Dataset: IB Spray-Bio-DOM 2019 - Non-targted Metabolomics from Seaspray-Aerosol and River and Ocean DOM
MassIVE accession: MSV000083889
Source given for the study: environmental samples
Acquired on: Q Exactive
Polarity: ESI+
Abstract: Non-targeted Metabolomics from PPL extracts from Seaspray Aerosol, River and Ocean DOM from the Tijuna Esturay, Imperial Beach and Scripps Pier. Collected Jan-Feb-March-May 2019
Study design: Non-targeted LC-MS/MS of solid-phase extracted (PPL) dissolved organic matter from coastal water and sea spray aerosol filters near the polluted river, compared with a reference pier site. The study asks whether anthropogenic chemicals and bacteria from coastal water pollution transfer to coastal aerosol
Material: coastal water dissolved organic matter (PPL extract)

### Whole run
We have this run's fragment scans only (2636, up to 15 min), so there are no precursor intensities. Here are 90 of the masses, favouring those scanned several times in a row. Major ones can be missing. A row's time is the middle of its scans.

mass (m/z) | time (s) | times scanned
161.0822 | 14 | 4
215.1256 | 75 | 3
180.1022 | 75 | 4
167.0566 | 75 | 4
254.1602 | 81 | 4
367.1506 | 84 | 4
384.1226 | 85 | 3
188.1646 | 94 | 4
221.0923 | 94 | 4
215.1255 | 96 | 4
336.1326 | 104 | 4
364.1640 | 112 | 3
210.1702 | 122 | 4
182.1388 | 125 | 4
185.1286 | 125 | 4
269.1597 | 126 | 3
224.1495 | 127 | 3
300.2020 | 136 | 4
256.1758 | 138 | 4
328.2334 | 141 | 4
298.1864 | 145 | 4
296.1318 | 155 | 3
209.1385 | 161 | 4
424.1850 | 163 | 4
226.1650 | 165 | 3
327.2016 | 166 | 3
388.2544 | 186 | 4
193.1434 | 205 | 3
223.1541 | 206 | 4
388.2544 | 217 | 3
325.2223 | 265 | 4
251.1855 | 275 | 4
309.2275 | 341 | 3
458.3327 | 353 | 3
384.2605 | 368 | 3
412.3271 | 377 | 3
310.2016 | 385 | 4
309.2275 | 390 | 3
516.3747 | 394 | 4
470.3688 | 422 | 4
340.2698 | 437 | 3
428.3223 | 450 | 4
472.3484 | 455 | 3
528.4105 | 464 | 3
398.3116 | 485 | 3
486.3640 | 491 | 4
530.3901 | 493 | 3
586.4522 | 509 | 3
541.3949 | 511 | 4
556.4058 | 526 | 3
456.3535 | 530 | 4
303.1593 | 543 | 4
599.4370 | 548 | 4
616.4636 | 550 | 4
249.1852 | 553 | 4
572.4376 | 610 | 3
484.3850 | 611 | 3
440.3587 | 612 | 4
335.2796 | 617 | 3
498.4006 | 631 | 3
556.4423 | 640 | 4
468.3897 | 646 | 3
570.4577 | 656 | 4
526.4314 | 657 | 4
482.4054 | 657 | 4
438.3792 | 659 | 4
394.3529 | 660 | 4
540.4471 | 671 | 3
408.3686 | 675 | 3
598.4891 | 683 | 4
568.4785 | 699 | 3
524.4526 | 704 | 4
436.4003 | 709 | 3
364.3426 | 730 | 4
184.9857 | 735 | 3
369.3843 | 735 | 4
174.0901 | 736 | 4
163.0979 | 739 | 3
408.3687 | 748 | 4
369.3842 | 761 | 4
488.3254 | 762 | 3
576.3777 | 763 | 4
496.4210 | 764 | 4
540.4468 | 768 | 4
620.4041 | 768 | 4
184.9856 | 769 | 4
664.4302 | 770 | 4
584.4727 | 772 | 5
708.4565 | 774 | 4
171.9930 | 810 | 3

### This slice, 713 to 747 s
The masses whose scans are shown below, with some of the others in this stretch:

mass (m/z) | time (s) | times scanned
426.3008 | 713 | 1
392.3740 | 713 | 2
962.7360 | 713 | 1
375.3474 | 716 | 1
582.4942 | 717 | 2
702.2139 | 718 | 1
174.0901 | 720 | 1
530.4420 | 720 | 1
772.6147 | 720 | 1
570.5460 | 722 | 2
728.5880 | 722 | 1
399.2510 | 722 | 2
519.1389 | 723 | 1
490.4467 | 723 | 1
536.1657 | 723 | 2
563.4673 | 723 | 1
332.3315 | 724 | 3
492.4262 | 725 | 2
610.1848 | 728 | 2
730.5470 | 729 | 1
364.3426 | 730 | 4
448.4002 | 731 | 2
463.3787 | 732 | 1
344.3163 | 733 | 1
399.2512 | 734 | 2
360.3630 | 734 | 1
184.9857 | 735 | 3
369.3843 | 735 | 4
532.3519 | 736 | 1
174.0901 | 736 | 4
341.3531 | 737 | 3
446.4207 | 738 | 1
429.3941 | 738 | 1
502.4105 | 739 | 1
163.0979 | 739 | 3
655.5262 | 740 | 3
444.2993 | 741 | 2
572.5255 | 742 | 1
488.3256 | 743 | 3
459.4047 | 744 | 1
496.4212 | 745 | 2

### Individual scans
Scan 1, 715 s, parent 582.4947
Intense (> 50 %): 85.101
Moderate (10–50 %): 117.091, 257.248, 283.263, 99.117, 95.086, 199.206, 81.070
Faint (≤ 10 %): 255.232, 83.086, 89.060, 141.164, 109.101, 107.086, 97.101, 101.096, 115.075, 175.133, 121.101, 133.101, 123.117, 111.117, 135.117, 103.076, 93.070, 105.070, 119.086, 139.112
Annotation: Ion C31H68NO8+, likely [M+NH4]+ of C31H64O8; structure open. Estimated probability 0.94. Likely class: Organooxygen compounds.
Chance of each structure for C31H64O8 [M+NH4]+:
- CCCCCCCCCCOCC(C)OCC(C)OCC(C)OCC(C)OCC(C)OCC(C)OCC(C)O (in silico): 12%
- other: 88%
Peak formulas, by exact mass:
- 81.070 C6H9+
- 83.086 C6H11+
- 85.101 C6H13+
- 93.070 C7H9+
- 95.086 C7H11+
- 97.101 C7H13+
- 99.117 C7H15+
- 101.096 C6H13O+
- 103.076 C5H11O2+
- 105.070 C8H9+
- 107.086 C8H11+
- 109.101 C8H13+
- 111.117 C8H15+
- 115.075 C6H11O2+
- 117.091 C6H13O2+
- 119.086 C9H11+
- 121.101 C9H13+
- 123.117 C9H15+
- 135.117 C10H15+
- 139.112 C9H15O+
- 141.164 C10H21+
- 175.133 C9H19O3+
- 199.206 C13H27O+
- 255.232 C16H31O2+
- 257.248 C16H33O2+
- 283.263 C18H35O2+

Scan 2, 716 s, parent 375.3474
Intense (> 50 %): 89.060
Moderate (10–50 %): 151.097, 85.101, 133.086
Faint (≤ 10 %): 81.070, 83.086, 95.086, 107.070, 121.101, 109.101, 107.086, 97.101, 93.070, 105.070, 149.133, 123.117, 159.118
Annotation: Ion C22H47O4+, likely [M+H]+ of C22H46O4; structure open. Estimated probability 0.99.
Chance of each structure for C22H46O4 [M+H]+:
- 2-[2-(2-hexadecoxyethoxy)ethoxy]ethanol, CCCCCCCCCCCCCCCCOCCOCCOCCO: 46%
- other: 54%
Peak formulas, by exact mass:
- 81.070 C6H9+
- 83.086 C6H11+
- 85.101 C6H13+
- 93.070 C7H9+
- 95.086 C7H11+
- 97.101 C7H13+
- 105.070 C8H9+
- 107.070 C4H11O3+
- 107.086 C8H11+
- 109.101 C8H13+
- 121.101 C9H13+
- 123.117 C9H15+
- 149.133 C11H17+
- 151.097 C6H15O4+

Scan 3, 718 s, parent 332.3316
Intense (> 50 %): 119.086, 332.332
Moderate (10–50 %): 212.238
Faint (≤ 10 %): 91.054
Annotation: The ion is C23H42N+. Estimated probability 1.00.
Peak formulas, by exact mass:
- 91.054 C7H7+
- 119.086 C9H11+
- 212.238 C14H30N+
- 332.332 C23H42N+ precursor

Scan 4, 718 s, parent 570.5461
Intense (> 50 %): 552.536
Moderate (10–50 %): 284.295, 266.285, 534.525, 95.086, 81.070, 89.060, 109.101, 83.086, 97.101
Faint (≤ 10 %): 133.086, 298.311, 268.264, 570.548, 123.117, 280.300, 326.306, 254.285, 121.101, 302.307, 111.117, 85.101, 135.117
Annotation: Ion C35H72NO4+, likely [M+H]+ of C35H71NO4; structure open. Estimated probability 0.97.
Peak formulas, by exact mass:
- 81.070 C6H9+
- 83.086 C6H11+
- 85.101 C6H13+
- 95.086 C7H11+
- 97.101 C7H13+
- 109.101 C8H13+
- 111.117 C8H15+
- 121.101 C9H13+
- 123.117 C9H15+
- 135.117 C10H15+
- 254.285 C17H36N+
- 266.285 C18H36N+
- 268.264 C17H34NO+
- 280.300 C19H38N+
- 284.295 C18H38NO+
- 298.311 C19H40NO+
- 326.306 C20H40NO2+
- 534.525 C35H68NO2+ loss of 2 H2O
- 552.536 C35H70NO3+ loss of H2O
- 570.548 C35H72NO4+ precursor

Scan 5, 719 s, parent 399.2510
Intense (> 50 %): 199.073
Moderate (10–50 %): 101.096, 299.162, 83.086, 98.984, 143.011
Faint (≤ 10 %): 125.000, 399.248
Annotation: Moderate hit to Tri(butoxyethyl)phosphate, CCCCOCCOP(=O)(OCCOCCCC)OCCOCCCC; C18H39O7P as [M+H]+. The formula is firmer than the structure. Belongs to Organic acids and derivatives / Organic phosphoric acids and derivatives.
Peak formulas, by exact mass:
- 83.086 C6H11+
- 98.984 H4O4P+
- 101.096 C6H13O+
- 125.000 C2H6O4P+
- 143.011 C2H8O5P+
- 199.073 C6H16O5P+
- 299.162 C12H28O6P+
- 399.248 C18H40O7P+ precursor

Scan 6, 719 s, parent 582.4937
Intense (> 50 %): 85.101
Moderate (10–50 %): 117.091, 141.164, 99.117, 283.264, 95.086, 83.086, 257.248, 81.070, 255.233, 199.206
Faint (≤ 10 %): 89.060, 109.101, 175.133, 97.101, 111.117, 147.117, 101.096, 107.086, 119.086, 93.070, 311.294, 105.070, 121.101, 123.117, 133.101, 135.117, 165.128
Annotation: Ion C31H68NO8+, likely [M+NH4]+ of C31H64O8; structure open. Estimated probability 0.94. Likely class: Organooxygen compounds.
Chance of each structure for C31H64O8 [M+NH4]+:
- CCCCCCCCCCOCC(C)OCC(C)OCC(C)OCC(C)OCC(C)OCC(C)OCC(C)O (in silico): 12%
- other: 88%
Peak formulas, by exact mass:
- 81.070 C6H9+
- 83.086 C6H11+
- 85.101 C6H13+
- 93.070 C7H9+
- 95.086 C7H11+
- 97.101 C7H13+
- 99.117 C7H15+
- 101.096 C6H13O+
- 105.070 C8H9+
- 107.086 C8H11+
- 109.101 C8H13+
- 111.117 C8H15+
- 117.091 C6H13O2+
- 119.086 C9H11+
- 121.101 C9H13+
- 123.117 C9H15+
- 135.117 C10H15+
- 141.164 C10H21+
- 147.117 C11H15+
- 165.128 C11H17O+
- 175.133 C9H19O3+
- 199.206 C13H27O+
- 257.248 C16H33O2+
- 283.264 C18H35O2+
- 311.294 C20H39O2+

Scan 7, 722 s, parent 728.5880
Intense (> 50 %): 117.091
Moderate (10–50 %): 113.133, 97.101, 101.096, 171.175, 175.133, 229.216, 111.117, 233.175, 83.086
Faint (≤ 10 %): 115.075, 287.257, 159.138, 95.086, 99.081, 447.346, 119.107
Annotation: Ion C38H82NO11+, likely [M+NH4]+ of C38H78O11; structure open. Estimated probability 0.95. Likely class: Organooxygen compounds.
Chance of each structure for C38H78O11 [M+NH4]+:
- CCCCCCCCOC(C)COC(C)COC(C)COC(C)COC(C)COC(C)COC(C)COC(C)COC(C)COC(C)CO: 15%
- CCCCCCCCOCC(C)OCC(C)OCC(C)OCC(C)OCC(C)OCC(C)OCC(C)OCC(C)OCC(C)OCC(C)O (in silico): 12%
- other: 73%
Peak formulas, by exact mass:
- 83.086 C6H11+
- 95.086 C7H11+
- 97.101 C7H13+
- 99.081 C6H11O+
- 101.096 C6H13O+
- 111.117 C8H15+
- 113.133 C8H17+
- 115.075 C6H11O2+
- 117.091 C6H13O2+
- 119.107 C6H15O2+
- 159.138 C9H19O2+
- 171.175 C11H23O+
- 175.133 C9H19O3+
- 229.216 C14H29O2+
- 233.175 C12H25O4+

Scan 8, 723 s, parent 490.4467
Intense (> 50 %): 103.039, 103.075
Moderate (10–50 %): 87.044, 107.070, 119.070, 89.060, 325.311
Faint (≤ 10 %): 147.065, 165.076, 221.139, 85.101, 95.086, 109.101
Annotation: Ion C28H60NO5+, likely [M+NH4]+ of C28H56O5; structure open. Estimated probability 0.96. Likely class: Carboxylic acids and derivatives.
Peak formulas, by exact mass:
- 85.101 C6H13+
- 87.044 C4H7O2+
- 95.086 C7H11+
- 103.039 C4H7O3+
- 103.075 C5H11O2+
- 107.070 C4H11O3+
- 109.101 C8H13+
- 119.070 C5H11O3+
- 147.065 C6H11O4+
- 165.076 C6H13O5+

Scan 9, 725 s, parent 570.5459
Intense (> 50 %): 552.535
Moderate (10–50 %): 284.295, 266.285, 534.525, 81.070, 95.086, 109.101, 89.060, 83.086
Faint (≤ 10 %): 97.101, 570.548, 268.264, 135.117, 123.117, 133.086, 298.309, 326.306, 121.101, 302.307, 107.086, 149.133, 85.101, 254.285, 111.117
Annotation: Ion C35H72NO4+, likely [M+H]+ of C35H71NO4; structure open. Estimated probability 0.97.
Peak formulas, by exact mass:
- 81.070 C6H9+
- 83.086 C6H11+
- 85.101 C6H13+
- 95.086 C7H11+
- 97.101 C7H13+
- 107.086 C8H11+
- 109.101 C8H13+
- 111.117 C8H15+
- 121.101 C9H13+
- 123.117 C9H15+
- 135.117 C10H15+
- 149.133 C11H17+
- 254.285 C17H36N+
- 266.285 C18H36N+
- 268.264 C17H34NO+
- 284.295 C18H38NO+
- 302.307 C18H40NO2+
- 326.306 C20H40NO2+
- 534.525 C35H68NO2+ loss of 2 H2O
- 552.535 C35H70NO3+ loss of H2O
- 570.548 C35H72NO4+ precursor

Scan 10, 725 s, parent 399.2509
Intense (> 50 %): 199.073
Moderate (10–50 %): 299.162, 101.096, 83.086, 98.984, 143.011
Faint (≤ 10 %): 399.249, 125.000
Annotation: [M+H]+ of Tri(butoxyethyl)phosphate (C18H39O7P); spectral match. CCCCOCCOP(=O)(OCCOCCCC)OCCOCCCC.
Peak formulas, by exact mass:
- 83.086 C6H11+
- 98.984 H4O4P+
- 101.096 C6H13O+ from *CCOCCCC
- 125.000 C2H6O4P+
- 143.011 C2H8O5P+
- 199.073 C6H16O5P+
- 299.162 C12H28O6P+ from *OP(=O)(OCCOCCCC)OCCOCCCC
- 399.249 C18H40O7P+ precursor

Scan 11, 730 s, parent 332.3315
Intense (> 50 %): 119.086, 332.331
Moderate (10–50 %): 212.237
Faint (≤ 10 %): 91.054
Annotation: The ion is C23H42N+. Estimated probability 1.00.
Peak formulas, by exact mass:
- 91.054 C7H7+
- 119.086 C9H11+
- 212.237 C14H30N+
- 332.331 C23H42N+ precursor

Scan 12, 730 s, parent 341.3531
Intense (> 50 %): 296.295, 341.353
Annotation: Likely N-[3-(dimethylamino)propyl]hexadecanamide, CCCCCCCCCCCCCCCC(=O)NCCCN(C)C or a close isomer (C21H44N2O, [M+H]+). Estimated probability 0.70. Likely class: Fatty Acyls.
Peak formulas, by exact mass:
- 296.295 C19H38NO+ loss of C2H7N
- 341.353 C21H45N2O+ precursor

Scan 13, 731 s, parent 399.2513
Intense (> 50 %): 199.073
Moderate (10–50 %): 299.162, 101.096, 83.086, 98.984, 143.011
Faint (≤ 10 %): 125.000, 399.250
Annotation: Tri(butoxyethyl)phosphate, C18H39O7P, [M+H]+, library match (level 2). SMILES CCCCOCCOP(=O)(OCCOCCCC)OCCOCCCC.
Peak formulas, by exact mass:
- 83.086 C6H11+
- 98.984 H4O4P+
- 101.096 C6H13O+ from *CCOCCCC
- 125.000 C2H6O4P+
- 143.011 C2H8O5P+
- 199.073 C6H16O5P+
- 299.162 C12H28O6P+ from *OP(=O)(OCCOCCCC)OCCOCCCC
- 399.250 C18H40O7P+ precursor

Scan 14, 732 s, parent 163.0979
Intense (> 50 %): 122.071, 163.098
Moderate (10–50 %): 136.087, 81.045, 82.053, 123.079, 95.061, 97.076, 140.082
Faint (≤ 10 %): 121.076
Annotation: The ion is C8H11N4+. Estimated probability 1.00.
Peak formulas, by exact mass:
- 81.045 C4H5N2+ loss of C4H6N2
- 95.061 C5H7N2+ loss of C3H4N2
- 97.076 C5H9N2+ loss of C3H2N2
- 121.076 C7H9N2+ loss of CH2N2
- 122.071 C6H8N3+ loss of C2H3N
- 123.079 C6H9N3+•
- 136.087 C7H10N3+ loss of HCN
- 163.098 C8H11N4+ precursor

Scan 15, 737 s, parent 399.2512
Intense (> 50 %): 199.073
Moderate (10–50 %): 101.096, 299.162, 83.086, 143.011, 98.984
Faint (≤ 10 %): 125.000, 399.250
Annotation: C18H39O7P, seen as [M+H]+. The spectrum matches Tri(butoxyethyl)phosphate, CCCCOCCOP(=O)(OCCOCCCC)OCCOCCCC (MSI level 2). (Organic acids and derivatives / Organic phosphoric acids and derivatives).
Peak formulas, by exact mass:
- 83.086 C6H11+
- 98.984 H4O4P+
- 101.096 C6H13O+ from *CCOCCCC
- 125.000 C2H6O4P+
- 143.011 C2H8O5P+
- 199.073 C6H16O5P+
- 299.162 C12H28O6P+ from *OP(=O)(OCCOCCCC)OCCOCCCC
- 399.250 C18H40O7P+ precursor

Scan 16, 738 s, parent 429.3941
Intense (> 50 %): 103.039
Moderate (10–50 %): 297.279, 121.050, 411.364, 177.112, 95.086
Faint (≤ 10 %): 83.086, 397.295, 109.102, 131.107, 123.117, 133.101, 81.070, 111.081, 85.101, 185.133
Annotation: Best ion formula, uncertain: C26H53O4+. Estimated probability 0.85.
Peak formulas, by exact mass:
- 81.070 C6H9+
- 83.086 C6H11+
- 85.101 C6H13+
- 95.086 C7H11+
- 103.039 C4H7O3+
- 109.102 C8H13+
- 111.081 C7H11O+
- 121.050 C4H9O4+
- 123.117 C9H15+
- 131.107 C7H15O2+
- 297.279 C19H37O2+

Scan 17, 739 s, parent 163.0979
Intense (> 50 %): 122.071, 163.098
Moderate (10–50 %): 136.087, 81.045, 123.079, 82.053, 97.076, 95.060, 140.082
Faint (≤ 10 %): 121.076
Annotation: The ion is C8H11N4+. Estimated probability 1.00.
Peak formulas, by exact mass:
- 81.045 C4H5N2+ loss of C4H6N2
- 95.060 C5H7N2+ loss of C3H4N2
- 97.076 C5H9N2+ loss of C3H2N2
- 121.076 C7H9N2+ loss of CH2N2
- 122.071 C6H8N3+ loss of C2H3N
- 123.079 C6H9N3+•
- 136.087 C7H10N3+ loss of HCN
- 163.098 C8H11N4+ precursor

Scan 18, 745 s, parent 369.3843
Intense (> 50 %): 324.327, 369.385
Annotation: Likely Stearamidopropyl dimethylamine, CCCCCCCCCCCCCCCCCC(=O)NCCCN(C)C or a close isomer (C23H48N2O, [M+H]+). Estimated probability 0.81. Likely class: Fatty Acyls.
Peak formulas, by exact mass:
- 324.327 C21H42NO+ loss of C2H7N
- 369.385 C23H49N2O+ precursor

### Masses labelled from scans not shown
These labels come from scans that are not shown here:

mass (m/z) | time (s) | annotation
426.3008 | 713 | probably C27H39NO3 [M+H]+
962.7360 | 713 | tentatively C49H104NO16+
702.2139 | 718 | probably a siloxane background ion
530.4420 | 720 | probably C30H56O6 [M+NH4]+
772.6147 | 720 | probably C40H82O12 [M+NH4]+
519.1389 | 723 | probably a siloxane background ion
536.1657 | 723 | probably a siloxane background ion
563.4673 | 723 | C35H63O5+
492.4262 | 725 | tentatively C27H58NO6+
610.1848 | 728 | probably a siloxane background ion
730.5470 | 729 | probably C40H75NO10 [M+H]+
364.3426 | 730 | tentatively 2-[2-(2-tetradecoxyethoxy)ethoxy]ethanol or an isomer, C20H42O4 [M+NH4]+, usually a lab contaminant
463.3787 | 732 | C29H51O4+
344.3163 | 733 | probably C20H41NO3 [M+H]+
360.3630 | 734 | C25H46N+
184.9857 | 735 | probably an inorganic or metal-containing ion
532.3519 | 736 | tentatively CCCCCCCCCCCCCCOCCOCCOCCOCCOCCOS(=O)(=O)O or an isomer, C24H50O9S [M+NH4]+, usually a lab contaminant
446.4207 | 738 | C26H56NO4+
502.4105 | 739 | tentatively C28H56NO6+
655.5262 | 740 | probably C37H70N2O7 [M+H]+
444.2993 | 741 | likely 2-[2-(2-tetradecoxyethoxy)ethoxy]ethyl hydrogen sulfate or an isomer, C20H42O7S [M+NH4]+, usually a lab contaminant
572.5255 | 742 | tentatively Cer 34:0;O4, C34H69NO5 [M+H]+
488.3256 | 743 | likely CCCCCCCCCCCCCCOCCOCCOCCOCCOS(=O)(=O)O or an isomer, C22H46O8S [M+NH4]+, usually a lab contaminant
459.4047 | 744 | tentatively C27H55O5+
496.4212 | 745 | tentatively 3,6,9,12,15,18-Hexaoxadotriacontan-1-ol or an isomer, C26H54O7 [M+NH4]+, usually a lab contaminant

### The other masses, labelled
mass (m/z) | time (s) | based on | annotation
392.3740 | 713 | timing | probably [M+NH4]+ of the molecule that gives 375.3474 (C22H46O4)
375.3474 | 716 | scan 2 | probably C22H46O4 [M+H]+
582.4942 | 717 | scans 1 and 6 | probably C31H64O8 [M+NH4]+
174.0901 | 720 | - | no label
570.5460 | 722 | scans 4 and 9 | probably C35H71NO4 [M+H]+
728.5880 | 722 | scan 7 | probably C38H78O11 [M+NH4]+
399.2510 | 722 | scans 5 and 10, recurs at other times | putatively Tri(butoxyethyl)phosphate, C18H39O7P [M+H]+, usually a lab contaminant (perhaps background, or a peak's tail)
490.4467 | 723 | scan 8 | probably C28H56O5 [M+NH4]+
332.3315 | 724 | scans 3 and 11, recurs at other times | C23H42N+ (perhaps background, or a peak's tail)
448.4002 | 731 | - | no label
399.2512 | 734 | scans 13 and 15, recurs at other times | putatively Tri(butoxyethyl)phosphate, C18H39O7P [M+H]+, usually a lab contaminant (perhaps background, or a peak's tail)
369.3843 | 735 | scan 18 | likely Stearamidopropyl dimethylamine or an isomer, C23H48N2O [M+H]+, usually a lab contaminant
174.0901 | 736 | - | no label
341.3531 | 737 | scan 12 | likely N-[3-(dimethylamino)propyl]hexadecanamide or an isomer, C21H44N2O [M+H]+, usually a lab contaminant
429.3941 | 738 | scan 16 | tentatively C26H53O4+
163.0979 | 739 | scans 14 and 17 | C8H11N4+

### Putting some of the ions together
- At 716 s, 2 masses probably come from one molecule, C22H46O4: 375.3474 [M+H]+ and 392.3740 [M+NH4]+.